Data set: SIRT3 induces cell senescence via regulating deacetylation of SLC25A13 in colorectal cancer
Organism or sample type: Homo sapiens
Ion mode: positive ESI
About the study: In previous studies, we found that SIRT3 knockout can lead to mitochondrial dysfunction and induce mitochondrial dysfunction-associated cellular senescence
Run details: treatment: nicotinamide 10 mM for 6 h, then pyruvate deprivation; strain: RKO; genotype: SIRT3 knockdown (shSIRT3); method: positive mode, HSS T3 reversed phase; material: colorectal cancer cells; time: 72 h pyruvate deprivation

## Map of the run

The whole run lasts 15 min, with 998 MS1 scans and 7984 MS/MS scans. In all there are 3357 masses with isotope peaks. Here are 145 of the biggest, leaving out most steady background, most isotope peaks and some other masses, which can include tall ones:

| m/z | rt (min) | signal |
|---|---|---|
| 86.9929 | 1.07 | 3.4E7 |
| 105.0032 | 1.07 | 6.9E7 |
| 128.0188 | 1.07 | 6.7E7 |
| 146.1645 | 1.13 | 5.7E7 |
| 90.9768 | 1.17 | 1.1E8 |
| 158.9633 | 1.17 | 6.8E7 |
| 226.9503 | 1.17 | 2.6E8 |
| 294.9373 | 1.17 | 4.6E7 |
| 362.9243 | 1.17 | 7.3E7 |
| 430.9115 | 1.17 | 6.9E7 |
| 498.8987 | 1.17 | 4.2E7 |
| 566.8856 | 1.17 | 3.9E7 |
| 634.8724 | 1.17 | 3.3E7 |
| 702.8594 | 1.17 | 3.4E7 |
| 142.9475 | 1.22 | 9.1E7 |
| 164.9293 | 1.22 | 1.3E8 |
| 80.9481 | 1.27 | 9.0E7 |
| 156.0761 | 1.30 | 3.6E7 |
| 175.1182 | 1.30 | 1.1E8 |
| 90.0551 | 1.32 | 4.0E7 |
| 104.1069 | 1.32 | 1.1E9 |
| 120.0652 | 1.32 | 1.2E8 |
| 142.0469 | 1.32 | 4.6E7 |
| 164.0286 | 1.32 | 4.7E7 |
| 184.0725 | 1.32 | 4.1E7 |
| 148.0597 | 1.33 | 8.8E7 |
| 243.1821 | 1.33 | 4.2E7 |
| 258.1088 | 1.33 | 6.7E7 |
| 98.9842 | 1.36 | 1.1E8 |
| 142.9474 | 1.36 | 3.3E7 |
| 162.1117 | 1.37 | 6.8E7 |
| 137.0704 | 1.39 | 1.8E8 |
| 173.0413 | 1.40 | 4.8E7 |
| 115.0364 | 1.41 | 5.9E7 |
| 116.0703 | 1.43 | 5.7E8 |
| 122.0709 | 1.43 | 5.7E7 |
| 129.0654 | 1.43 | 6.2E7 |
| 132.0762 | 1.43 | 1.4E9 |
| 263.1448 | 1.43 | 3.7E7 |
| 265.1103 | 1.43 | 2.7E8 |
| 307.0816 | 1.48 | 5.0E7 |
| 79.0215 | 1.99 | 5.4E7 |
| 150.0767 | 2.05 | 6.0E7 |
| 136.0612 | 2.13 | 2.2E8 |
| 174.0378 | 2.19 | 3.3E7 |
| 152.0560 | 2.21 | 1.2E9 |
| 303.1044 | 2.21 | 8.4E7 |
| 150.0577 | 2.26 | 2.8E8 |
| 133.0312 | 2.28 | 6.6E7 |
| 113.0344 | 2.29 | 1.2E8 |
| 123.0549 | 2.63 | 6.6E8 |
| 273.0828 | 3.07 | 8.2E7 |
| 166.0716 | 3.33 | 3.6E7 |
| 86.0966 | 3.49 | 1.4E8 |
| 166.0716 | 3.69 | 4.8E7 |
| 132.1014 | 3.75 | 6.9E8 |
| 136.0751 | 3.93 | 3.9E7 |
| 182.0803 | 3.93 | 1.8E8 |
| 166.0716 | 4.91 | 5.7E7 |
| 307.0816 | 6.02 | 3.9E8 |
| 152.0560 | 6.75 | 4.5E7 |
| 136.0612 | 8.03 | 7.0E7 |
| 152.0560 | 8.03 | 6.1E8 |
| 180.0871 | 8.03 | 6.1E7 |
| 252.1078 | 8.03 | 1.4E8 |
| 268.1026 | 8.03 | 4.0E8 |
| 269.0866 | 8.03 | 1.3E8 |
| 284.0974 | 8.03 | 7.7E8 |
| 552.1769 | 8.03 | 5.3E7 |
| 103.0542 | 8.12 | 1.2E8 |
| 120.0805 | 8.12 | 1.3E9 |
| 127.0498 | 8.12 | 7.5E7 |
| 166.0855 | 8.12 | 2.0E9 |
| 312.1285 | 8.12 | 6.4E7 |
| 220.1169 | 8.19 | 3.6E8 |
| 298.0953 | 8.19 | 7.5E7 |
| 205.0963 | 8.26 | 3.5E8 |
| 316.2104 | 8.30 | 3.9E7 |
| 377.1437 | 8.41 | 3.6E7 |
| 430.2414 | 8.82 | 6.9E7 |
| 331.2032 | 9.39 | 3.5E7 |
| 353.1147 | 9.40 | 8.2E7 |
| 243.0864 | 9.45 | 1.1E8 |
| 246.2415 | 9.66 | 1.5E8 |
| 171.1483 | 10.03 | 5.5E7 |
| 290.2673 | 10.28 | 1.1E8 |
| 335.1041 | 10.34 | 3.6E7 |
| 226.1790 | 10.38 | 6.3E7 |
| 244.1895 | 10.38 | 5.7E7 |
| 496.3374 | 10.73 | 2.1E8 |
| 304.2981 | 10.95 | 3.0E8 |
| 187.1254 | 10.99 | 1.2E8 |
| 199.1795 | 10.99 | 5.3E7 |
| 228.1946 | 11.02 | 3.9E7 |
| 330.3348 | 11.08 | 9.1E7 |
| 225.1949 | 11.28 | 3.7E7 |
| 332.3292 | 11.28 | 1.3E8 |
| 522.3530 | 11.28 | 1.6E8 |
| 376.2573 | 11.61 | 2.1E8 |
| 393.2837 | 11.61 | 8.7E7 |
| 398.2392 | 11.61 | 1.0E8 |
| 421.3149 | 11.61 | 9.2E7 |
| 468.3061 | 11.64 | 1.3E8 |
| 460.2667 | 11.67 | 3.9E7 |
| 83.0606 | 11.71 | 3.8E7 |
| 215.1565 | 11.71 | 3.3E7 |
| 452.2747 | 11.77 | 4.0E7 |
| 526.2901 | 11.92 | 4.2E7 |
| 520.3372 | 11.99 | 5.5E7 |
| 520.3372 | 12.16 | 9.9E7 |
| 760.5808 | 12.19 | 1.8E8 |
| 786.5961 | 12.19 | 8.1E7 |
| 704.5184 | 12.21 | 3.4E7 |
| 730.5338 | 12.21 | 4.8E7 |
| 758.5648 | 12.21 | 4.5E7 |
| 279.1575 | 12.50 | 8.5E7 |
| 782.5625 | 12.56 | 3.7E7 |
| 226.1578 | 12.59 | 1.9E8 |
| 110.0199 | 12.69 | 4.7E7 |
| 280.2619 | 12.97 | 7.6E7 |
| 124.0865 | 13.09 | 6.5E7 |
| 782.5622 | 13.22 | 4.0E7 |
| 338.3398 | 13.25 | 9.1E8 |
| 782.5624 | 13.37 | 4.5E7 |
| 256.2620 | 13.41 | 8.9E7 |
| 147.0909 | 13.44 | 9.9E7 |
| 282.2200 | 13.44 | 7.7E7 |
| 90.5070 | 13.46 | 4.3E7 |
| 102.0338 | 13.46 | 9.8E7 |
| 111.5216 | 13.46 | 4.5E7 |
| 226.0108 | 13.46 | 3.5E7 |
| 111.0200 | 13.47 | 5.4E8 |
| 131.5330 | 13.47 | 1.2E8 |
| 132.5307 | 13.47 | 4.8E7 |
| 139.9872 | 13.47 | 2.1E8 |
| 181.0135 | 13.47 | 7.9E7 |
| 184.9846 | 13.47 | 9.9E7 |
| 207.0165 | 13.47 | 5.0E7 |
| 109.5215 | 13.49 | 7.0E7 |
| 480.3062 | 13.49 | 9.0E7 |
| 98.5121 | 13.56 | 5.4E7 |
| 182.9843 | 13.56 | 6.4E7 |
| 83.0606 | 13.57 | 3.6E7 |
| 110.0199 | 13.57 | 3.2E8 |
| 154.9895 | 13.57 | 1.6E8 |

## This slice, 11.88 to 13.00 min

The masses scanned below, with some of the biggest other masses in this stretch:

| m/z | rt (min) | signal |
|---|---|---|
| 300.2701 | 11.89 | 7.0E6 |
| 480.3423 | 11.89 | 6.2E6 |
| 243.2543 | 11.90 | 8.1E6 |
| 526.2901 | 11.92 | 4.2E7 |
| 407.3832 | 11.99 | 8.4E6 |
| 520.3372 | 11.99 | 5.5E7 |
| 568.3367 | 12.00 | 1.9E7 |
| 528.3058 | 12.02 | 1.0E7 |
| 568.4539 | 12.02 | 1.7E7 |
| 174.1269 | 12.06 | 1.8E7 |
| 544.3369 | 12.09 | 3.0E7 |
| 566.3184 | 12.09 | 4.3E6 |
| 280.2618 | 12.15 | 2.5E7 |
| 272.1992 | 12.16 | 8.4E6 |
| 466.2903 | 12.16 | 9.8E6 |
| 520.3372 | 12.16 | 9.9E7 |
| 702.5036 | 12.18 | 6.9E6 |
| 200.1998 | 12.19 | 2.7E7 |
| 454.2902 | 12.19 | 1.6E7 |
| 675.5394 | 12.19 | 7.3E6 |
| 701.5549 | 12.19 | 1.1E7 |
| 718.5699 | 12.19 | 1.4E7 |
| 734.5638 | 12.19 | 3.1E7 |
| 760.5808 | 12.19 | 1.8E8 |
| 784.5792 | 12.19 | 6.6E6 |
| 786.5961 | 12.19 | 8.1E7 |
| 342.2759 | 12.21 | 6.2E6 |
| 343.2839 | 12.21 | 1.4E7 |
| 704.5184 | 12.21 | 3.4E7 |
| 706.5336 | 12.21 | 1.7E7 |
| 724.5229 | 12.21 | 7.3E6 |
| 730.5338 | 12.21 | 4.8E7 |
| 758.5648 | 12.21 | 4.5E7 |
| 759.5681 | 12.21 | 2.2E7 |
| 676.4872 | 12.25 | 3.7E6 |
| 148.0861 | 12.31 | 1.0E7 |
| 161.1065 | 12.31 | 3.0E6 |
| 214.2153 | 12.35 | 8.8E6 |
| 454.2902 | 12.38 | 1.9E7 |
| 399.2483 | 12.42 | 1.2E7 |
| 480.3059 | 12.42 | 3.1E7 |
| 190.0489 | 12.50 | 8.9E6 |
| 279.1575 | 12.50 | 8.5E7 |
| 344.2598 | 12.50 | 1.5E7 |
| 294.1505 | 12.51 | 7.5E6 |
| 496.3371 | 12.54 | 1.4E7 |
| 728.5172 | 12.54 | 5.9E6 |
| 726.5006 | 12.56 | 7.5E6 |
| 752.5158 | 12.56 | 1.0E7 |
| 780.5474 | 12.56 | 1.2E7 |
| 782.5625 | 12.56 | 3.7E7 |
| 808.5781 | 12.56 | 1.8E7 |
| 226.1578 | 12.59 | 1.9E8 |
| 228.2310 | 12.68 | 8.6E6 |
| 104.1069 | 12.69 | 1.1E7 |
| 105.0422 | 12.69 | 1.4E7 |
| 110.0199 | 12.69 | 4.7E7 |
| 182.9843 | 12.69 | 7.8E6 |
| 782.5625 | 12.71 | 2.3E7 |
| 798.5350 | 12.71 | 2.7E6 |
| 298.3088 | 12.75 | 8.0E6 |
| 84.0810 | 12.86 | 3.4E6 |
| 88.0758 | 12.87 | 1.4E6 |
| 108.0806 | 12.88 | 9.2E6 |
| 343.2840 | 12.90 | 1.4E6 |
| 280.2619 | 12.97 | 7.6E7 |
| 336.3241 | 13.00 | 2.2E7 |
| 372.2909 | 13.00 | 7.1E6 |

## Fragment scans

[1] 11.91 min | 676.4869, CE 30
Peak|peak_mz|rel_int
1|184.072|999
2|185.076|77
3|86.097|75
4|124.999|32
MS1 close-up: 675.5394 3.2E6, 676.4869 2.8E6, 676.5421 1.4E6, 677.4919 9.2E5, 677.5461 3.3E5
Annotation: [M+H]+ of PC 28:1, C36H70NO8P (rule-based lipid annotation). Only the total of carbons and double bonds is known.

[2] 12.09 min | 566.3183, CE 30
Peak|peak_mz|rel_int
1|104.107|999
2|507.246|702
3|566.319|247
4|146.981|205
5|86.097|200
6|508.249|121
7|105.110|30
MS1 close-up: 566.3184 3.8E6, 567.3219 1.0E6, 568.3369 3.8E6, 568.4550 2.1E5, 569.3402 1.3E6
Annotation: Tentatively the lipid LPC 20:4 (C28H50NO7P, [M+Na]+).

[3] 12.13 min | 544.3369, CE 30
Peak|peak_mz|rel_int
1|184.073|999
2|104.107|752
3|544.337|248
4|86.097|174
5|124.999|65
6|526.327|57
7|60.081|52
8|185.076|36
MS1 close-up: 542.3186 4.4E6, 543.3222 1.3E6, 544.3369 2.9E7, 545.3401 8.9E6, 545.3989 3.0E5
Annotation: Elutes with scan 2, and the two masses fit one molecule, C28H50NO7P, as [M+Na]+ there and [M+H]+ here. LPC 20:4, C28H50NO7P, [M+H]+; lysophosphatidylcholine by its class-specific fragments.

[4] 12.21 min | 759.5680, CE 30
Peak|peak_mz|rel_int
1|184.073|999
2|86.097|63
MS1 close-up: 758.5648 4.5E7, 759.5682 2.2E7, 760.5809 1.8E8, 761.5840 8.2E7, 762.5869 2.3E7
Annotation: Tentatively the lipid PC 34:2 (C42H80NO8P, [M+H]+). What was isolated is the M+1 isotope of that ion.

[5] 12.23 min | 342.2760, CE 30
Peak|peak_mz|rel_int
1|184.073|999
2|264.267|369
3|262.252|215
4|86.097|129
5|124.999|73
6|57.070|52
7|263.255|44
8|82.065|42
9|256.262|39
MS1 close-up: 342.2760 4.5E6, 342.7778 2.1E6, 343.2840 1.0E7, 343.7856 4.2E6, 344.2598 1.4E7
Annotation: Likely multiply charged ion. This ion alone may not settle the call.

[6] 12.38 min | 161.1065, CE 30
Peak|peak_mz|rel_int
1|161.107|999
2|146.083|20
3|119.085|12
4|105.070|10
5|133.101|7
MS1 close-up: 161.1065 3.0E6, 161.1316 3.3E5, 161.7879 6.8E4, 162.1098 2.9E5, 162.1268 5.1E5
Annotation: Ion formula C10H13N2+; adduct and structure open.

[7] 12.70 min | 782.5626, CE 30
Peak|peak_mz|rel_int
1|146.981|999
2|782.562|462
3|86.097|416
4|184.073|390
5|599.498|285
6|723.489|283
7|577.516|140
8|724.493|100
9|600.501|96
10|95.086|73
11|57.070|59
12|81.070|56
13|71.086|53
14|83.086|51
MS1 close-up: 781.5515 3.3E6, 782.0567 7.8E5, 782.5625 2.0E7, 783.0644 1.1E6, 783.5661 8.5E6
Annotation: [M+Na]+ of PC 34:1, C42H82NO8P.

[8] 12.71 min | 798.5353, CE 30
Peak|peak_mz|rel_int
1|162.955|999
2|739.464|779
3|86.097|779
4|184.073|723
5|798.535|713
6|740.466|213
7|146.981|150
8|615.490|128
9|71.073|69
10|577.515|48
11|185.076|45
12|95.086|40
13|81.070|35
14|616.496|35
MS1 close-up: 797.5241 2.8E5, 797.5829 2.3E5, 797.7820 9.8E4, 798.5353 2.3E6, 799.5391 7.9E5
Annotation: Comes out with scan 7, and the two masses fit one molecule, C42H82NO8P, as [M+Na]+ there and [M+K]+ here. The ion is then C42H82KNO8P+.

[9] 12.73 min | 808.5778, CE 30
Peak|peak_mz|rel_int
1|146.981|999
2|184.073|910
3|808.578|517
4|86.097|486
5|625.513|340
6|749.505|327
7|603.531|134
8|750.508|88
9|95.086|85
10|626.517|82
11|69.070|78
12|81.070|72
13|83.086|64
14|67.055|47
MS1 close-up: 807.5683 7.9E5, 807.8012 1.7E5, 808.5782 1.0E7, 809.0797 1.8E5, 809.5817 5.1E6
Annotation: Ion formula probably C44H84NNaO8P+.

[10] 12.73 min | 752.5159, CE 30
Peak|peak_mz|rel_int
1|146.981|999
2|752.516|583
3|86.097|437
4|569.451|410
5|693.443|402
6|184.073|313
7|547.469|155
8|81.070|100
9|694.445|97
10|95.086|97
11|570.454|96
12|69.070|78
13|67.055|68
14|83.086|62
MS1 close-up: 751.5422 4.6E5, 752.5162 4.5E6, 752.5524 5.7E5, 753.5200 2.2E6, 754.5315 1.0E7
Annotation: C40H76NNaO8P+; most likely C40H76NO8P as [M+Na]+. No structure assigned.

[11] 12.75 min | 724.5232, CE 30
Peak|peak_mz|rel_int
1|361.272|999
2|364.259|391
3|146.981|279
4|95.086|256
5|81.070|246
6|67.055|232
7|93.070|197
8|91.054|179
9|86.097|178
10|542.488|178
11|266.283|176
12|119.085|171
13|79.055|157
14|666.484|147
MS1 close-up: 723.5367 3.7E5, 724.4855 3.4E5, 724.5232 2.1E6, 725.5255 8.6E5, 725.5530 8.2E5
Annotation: Tentatively the lipid PE O-36:5 (C41H74NO7P, [M+H]+).

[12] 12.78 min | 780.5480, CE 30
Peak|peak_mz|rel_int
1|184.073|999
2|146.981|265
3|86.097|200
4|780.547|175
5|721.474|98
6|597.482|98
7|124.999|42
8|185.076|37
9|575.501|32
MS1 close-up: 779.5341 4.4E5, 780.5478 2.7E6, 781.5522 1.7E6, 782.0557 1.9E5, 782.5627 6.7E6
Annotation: Ion formula probably C42H80NNaO8P+. Class: Glycerophospholipids.

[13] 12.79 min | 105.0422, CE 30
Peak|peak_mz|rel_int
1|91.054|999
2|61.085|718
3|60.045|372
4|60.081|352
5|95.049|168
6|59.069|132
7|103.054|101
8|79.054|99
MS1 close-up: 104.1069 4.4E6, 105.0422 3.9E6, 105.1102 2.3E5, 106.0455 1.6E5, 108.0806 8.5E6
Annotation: Small ions: 60.045 C2H6NO+.

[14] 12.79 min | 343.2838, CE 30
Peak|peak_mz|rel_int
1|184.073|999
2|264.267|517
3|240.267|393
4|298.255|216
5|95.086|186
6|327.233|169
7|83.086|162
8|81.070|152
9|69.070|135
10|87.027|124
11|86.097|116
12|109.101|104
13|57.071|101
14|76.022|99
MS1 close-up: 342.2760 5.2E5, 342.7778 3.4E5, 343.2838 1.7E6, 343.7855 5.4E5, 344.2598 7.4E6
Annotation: Small ions: 95.086 C7H11+, 86.097 C5H12N+, 83.086 C6H11+, 81.070 C6H9+, 69.070 C5H9+.

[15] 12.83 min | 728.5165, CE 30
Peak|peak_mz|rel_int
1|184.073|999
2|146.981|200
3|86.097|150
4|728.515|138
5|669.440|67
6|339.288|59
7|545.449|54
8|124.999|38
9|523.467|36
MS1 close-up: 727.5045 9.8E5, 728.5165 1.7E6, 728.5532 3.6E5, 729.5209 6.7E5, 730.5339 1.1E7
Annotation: Ion formula probably C38H76NNaO8P+. Class: Glycerophospholipids.

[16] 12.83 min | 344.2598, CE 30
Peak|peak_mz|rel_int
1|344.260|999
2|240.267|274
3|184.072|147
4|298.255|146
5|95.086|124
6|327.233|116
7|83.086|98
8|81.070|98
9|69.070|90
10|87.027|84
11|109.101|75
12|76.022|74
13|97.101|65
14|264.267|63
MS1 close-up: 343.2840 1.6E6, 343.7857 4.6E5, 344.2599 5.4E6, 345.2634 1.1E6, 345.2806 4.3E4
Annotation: Precursor loses NH3 to 327.233, CH2O2 to 298.255. Small ions: 109.101 C8H13+, 95.086 C7H11+, 83.086 C6H11+, 81.070 C6H9+, 69.070 C5H9+.

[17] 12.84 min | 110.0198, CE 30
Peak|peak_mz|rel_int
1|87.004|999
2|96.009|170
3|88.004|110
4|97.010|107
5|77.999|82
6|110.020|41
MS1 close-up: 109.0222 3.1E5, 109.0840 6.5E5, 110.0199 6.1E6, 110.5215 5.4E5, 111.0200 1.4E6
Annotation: Likely inorganic or metal-containing ion. A better scan would help confirm this.

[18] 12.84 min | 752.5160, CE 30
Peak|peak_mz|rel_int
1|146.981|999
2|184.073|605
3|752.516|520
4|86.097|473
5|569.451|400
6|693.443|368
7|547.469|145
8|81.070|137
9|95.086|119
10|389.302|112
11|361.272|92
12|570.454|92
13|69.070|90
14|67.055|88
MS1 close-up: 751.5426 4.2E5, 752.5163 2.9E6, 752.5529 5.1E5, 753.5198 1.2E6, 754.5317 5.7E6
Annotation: C40H76NNaO8P+; most likely C40H76NO8P as [M+Na]+. No structure assigned. Class: Glycerophospholipids.

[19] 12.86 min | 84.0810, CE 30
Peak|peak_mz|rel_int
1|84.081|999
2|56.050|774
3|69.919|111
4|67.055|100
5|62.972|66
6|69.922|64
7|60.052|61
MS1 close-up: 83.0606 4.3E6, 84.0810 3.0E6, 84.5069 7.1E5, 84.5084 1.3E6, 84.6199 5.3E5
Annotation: Precursor loses C2H4 to 56.050. Small ions: 56.050 C3H6N+. The spectrum may be mixed.

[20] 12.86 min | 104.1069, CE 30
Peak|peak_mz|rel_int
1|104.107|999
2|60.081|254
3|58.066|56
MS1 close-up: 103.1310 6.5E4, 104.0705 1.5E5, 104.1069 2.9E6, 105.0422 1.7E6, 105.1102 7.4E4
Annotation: Tentatively Choline, C[N+](C)(C)CCO or a related isomer (C5H14NO, [M]+).
Chance of each structure for C5H14NO [M]+: 0.47 Choline, C[N+](C)(C)CCO; 0.53 something else

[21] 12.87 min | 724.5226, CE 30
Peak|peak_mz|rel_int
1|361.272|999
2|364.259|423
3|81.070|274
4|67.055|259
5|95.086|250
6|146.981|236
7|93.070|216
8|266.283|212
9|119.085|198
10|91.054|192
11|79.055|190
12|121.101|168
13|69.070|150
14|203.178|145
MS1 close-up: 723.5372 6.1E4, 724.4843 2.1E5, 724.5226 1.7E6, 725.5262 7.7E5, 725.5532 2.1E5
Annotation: Ion formula C41H75NO7P+; adduct and structure open.

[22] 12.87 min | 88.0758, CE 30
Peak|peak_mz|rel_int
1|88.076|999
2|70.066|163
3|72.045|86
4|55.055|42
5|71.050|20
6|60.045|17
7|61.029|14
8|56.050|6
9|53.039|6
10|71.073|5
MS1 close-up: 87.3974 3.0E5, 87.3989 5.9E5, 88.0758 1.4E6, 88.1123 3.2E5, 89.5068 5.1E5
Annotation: C4H10NO+; most likely C4H9NO as [M+H]+. No structure assigned. The spectrum may be mixed.

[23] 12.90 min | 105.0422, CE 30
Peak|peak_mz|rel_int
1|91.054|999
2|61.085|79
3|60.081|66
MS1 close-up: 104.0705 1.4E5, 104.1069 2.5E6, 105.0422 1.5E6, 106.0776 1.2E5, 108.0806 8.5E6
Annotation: No annotation.

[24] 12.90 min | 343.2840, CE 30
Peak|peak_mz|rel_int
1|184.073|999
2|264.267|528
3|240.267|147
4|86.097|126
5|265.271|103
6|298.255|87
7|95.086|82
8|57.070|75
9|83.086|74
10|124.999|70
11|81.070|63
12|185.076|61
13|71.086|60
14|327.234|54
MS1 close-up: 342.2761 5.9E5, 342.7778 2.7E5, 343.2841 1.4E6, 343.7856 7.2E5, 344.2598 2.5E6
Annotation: Small ions: 95.086 C7H11+, 86.097 C5H12N+, 83.086 C6H11+, 81.070 C6H9+, 71.086 C5H11+.

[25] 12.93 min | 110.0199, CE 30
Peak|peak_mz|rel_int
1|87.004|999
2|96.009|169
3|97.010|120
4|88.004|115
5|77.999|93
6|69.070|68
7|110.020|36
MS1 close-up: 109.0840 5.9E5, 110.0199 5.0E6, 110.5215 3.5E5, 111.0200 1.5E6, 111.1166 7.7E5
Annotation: Likely inorganic or metal-containing ion. A better scan would help confirm this.

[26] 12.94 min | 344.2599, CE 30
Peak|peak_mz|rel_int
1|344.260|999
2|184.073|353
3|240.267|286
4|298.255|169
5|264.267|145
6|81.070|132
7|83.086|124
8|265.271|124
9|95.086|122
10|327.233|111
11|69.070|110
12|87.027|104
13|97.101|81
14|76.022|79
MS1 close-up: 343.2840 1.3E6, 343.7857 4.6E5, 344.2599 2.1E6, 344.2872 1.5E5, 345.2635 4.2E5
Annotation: Small ions: 97.101 C7H13+, 95.086 C7H11+, 83.086 C6H11+, 81.070 C6H9+, 69.070 C5H9+.

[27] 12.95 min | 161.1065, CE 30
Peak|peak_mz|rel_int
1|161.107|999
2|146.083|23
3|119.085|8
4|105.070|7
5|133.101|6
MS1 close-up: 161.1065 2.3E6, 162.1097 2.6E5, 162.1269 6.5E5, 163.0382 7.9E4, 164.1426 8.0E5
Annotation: C10H13N2+; most likely C10H12N2 as [M+H]+. No structure assigned.
Chance of each structure: 0.11 3-methyl-6-propan-2-ylpyrrolo[3,4-c]pyrrole, CC1=C2C=NC(C(C)C)=C2C=N1 as [M+H]+; 0.04 Cc1ccc2c(C)[n+](C)ccn12 as [M]+; 0.03 2,2-dimethylpyrido[1,2-a]pyrimidine, CC1(C)C=CN2C=CC=CC2=N1 as [M+H]+; 0.82 something else

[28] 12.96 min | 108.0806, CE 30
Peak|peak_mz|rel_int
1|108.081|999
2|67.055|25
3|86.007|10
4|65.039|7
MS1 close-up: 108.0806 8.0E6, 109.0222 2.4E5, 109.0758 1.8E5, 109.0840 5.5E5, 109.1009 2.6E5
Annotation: Ion formula probably C7H10N+.

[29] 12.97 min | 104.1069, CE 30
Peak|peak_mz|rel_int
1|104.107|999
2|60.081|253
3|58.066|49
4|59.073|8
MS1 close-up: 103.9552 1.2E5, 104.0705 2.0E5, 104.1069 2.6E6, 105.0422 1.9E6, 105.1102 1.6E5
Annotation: Tentatively Choline, C[N+](C)(C)CCO or a related isomer (C5H14NO, [M]+). Class: Organonitrogen compounds.
Chance of each structure for C5H14NO [M]+: 0.47 Choline, C[N+](C)(C)CCO; 0.53 something else

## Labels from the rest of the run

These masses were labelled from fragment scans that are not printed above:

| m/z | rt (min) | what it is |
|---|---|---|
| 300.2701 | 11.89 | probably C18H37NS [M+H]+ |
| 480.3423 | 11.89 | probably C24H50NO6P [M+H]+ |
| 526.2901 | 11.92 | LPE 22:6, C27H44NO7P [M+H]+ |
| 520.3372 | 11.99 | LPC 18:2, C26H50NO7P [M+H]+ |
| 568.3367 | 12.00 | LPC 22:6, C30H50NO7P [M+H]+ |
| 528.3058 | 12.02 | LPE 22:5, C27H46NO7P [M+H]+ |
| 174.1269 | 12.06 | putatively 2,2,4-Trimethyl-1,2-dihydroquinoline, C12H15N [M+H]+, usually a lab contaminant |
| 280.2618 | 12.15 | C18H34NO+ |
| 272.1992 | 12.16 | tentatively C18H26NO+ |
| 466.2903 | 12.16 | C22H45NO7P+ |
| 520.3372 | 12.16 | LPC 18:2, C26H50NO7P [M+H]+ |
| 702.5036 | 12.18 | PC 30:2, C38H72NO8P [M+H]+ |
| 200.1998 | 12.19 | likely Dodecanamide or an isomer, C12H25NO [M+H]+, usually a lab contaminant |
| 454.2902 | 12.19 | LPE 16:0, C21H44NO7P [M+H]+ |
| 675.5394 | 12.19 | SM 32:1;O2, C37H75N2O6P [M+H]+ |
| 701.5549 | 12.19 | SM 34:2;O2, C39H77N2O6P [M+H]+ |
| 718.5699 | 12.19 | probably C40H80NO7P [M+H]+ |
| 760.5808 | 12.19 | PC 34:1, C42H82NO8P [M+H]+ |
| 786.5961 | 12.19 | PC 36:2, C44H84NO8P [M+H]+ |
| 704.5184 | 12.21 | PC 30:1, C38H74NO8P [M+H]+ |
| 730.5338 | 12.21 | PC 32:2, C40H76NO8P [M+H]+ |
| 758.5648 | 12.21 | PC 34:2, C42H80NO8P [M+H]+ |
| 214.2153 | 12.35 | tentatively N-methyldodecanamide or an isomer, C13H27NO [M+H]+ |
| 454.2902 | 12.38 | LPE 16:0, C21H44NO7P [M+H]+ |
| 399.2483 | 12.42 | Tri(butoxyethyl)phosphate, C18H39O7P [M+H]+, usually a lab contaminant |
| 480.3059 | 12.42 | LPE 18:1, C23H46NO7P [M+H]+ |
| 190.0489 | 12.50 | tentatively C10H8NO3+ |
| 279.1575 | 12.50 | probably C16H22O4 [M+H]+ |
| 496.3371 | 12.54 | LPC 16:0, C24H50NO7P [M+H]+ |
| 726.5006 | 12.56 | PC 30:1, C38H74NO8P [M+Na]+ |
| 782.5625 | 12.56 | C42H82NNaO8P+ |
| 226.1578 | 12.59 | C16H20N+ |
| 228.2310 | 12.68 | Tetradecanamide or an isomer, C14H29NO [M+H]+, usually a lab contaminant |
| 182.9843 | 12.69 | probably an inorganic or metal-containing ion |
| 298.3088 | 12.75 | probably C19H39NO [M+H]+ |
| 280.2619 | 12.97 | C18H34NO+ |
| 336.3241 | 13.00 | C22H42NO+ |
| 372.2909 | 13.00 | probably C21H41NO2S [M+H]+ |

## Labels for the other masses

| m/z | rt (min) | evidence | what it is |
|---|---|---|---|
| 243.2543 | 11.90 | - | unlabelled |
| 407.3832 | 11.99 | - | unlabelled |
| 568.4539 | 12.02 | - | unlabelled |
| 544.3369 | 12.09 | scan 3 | LPC 20:4, C28H50NO7P [M+H]+ |
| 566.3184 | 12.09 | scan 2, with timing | probably [M+Na]+ of the molecule that gives 544.3369 (LPC 20:4) |
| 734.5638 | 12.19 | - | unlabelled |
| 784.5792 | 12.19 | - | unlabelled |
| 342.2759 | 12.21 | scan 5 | probably a multiply charged ion |
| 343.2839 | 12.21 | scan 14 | unlabelled |
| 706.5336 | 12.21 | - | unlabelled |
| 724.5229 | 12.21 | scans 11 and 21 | tentatively PE O-36:5, C41H74NO7P [M+H]+ |
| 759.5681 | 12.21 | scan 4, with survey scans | probably an isotope peak of 758.5648 |
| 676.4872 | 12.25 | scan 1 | PC 28:1, C36H70NO8P [M+H]+ |
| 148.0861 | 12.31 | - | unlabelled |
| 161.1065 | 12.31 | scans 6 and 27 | probably C10H12N2 [M+H]+ |
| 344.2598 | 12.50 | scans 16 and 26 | unlabelled |
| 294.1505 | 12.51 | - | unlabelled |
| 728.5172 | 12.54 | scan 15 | tentatively C38H76NNaO8P+ |
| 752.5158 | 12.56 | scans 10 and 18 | probably C40H76NO8P [M+Na]+ |
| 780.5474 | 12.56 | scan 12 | tentatively C42H80NNaO8P+ |
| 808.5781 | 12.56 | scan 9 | tentatively C44H84NNaO8P+ |
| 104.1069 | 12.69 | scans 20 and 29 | tentatively Choline or an isomer, C5H14NO [M]+ |
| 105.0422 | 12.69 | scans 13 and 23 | unlabelled |
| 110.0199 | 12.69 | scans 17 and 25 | probably an inorganic or metal-containing ion |
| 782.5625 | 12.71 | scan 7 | PC 34:1, C42H82NO8P [M+Na]+ |
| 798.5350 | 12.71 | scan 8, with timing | probably [M+K]+ of the molecule that gives 782.5625 (PC 34:1) |
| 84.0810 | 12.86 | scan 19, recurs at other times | unlabelled (perhaps background, or a peak's tail) |
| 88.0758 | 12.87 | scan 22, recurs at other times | probably C4H9NO [M+H]+ (the spectrum may be mixed) (perhaps background, or a peak's tail) |
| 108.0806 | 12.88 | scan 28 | tentatively C7H10N+ |
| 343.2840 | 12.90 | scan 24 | unlabelled |

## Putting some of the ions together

- At 12.09 min, 2 masses probably come from one molecule, LPC 20:4 (C28H50NO7P): 544.3369 [M+H]+ and 566.3184 [M+Na]+.
- At 12.71 min, 2 masses probably come from one molecule, PC 34:1 (C42H82NO8P): 782.5625 [M+Na]+ and 798.5350 [M+K]+.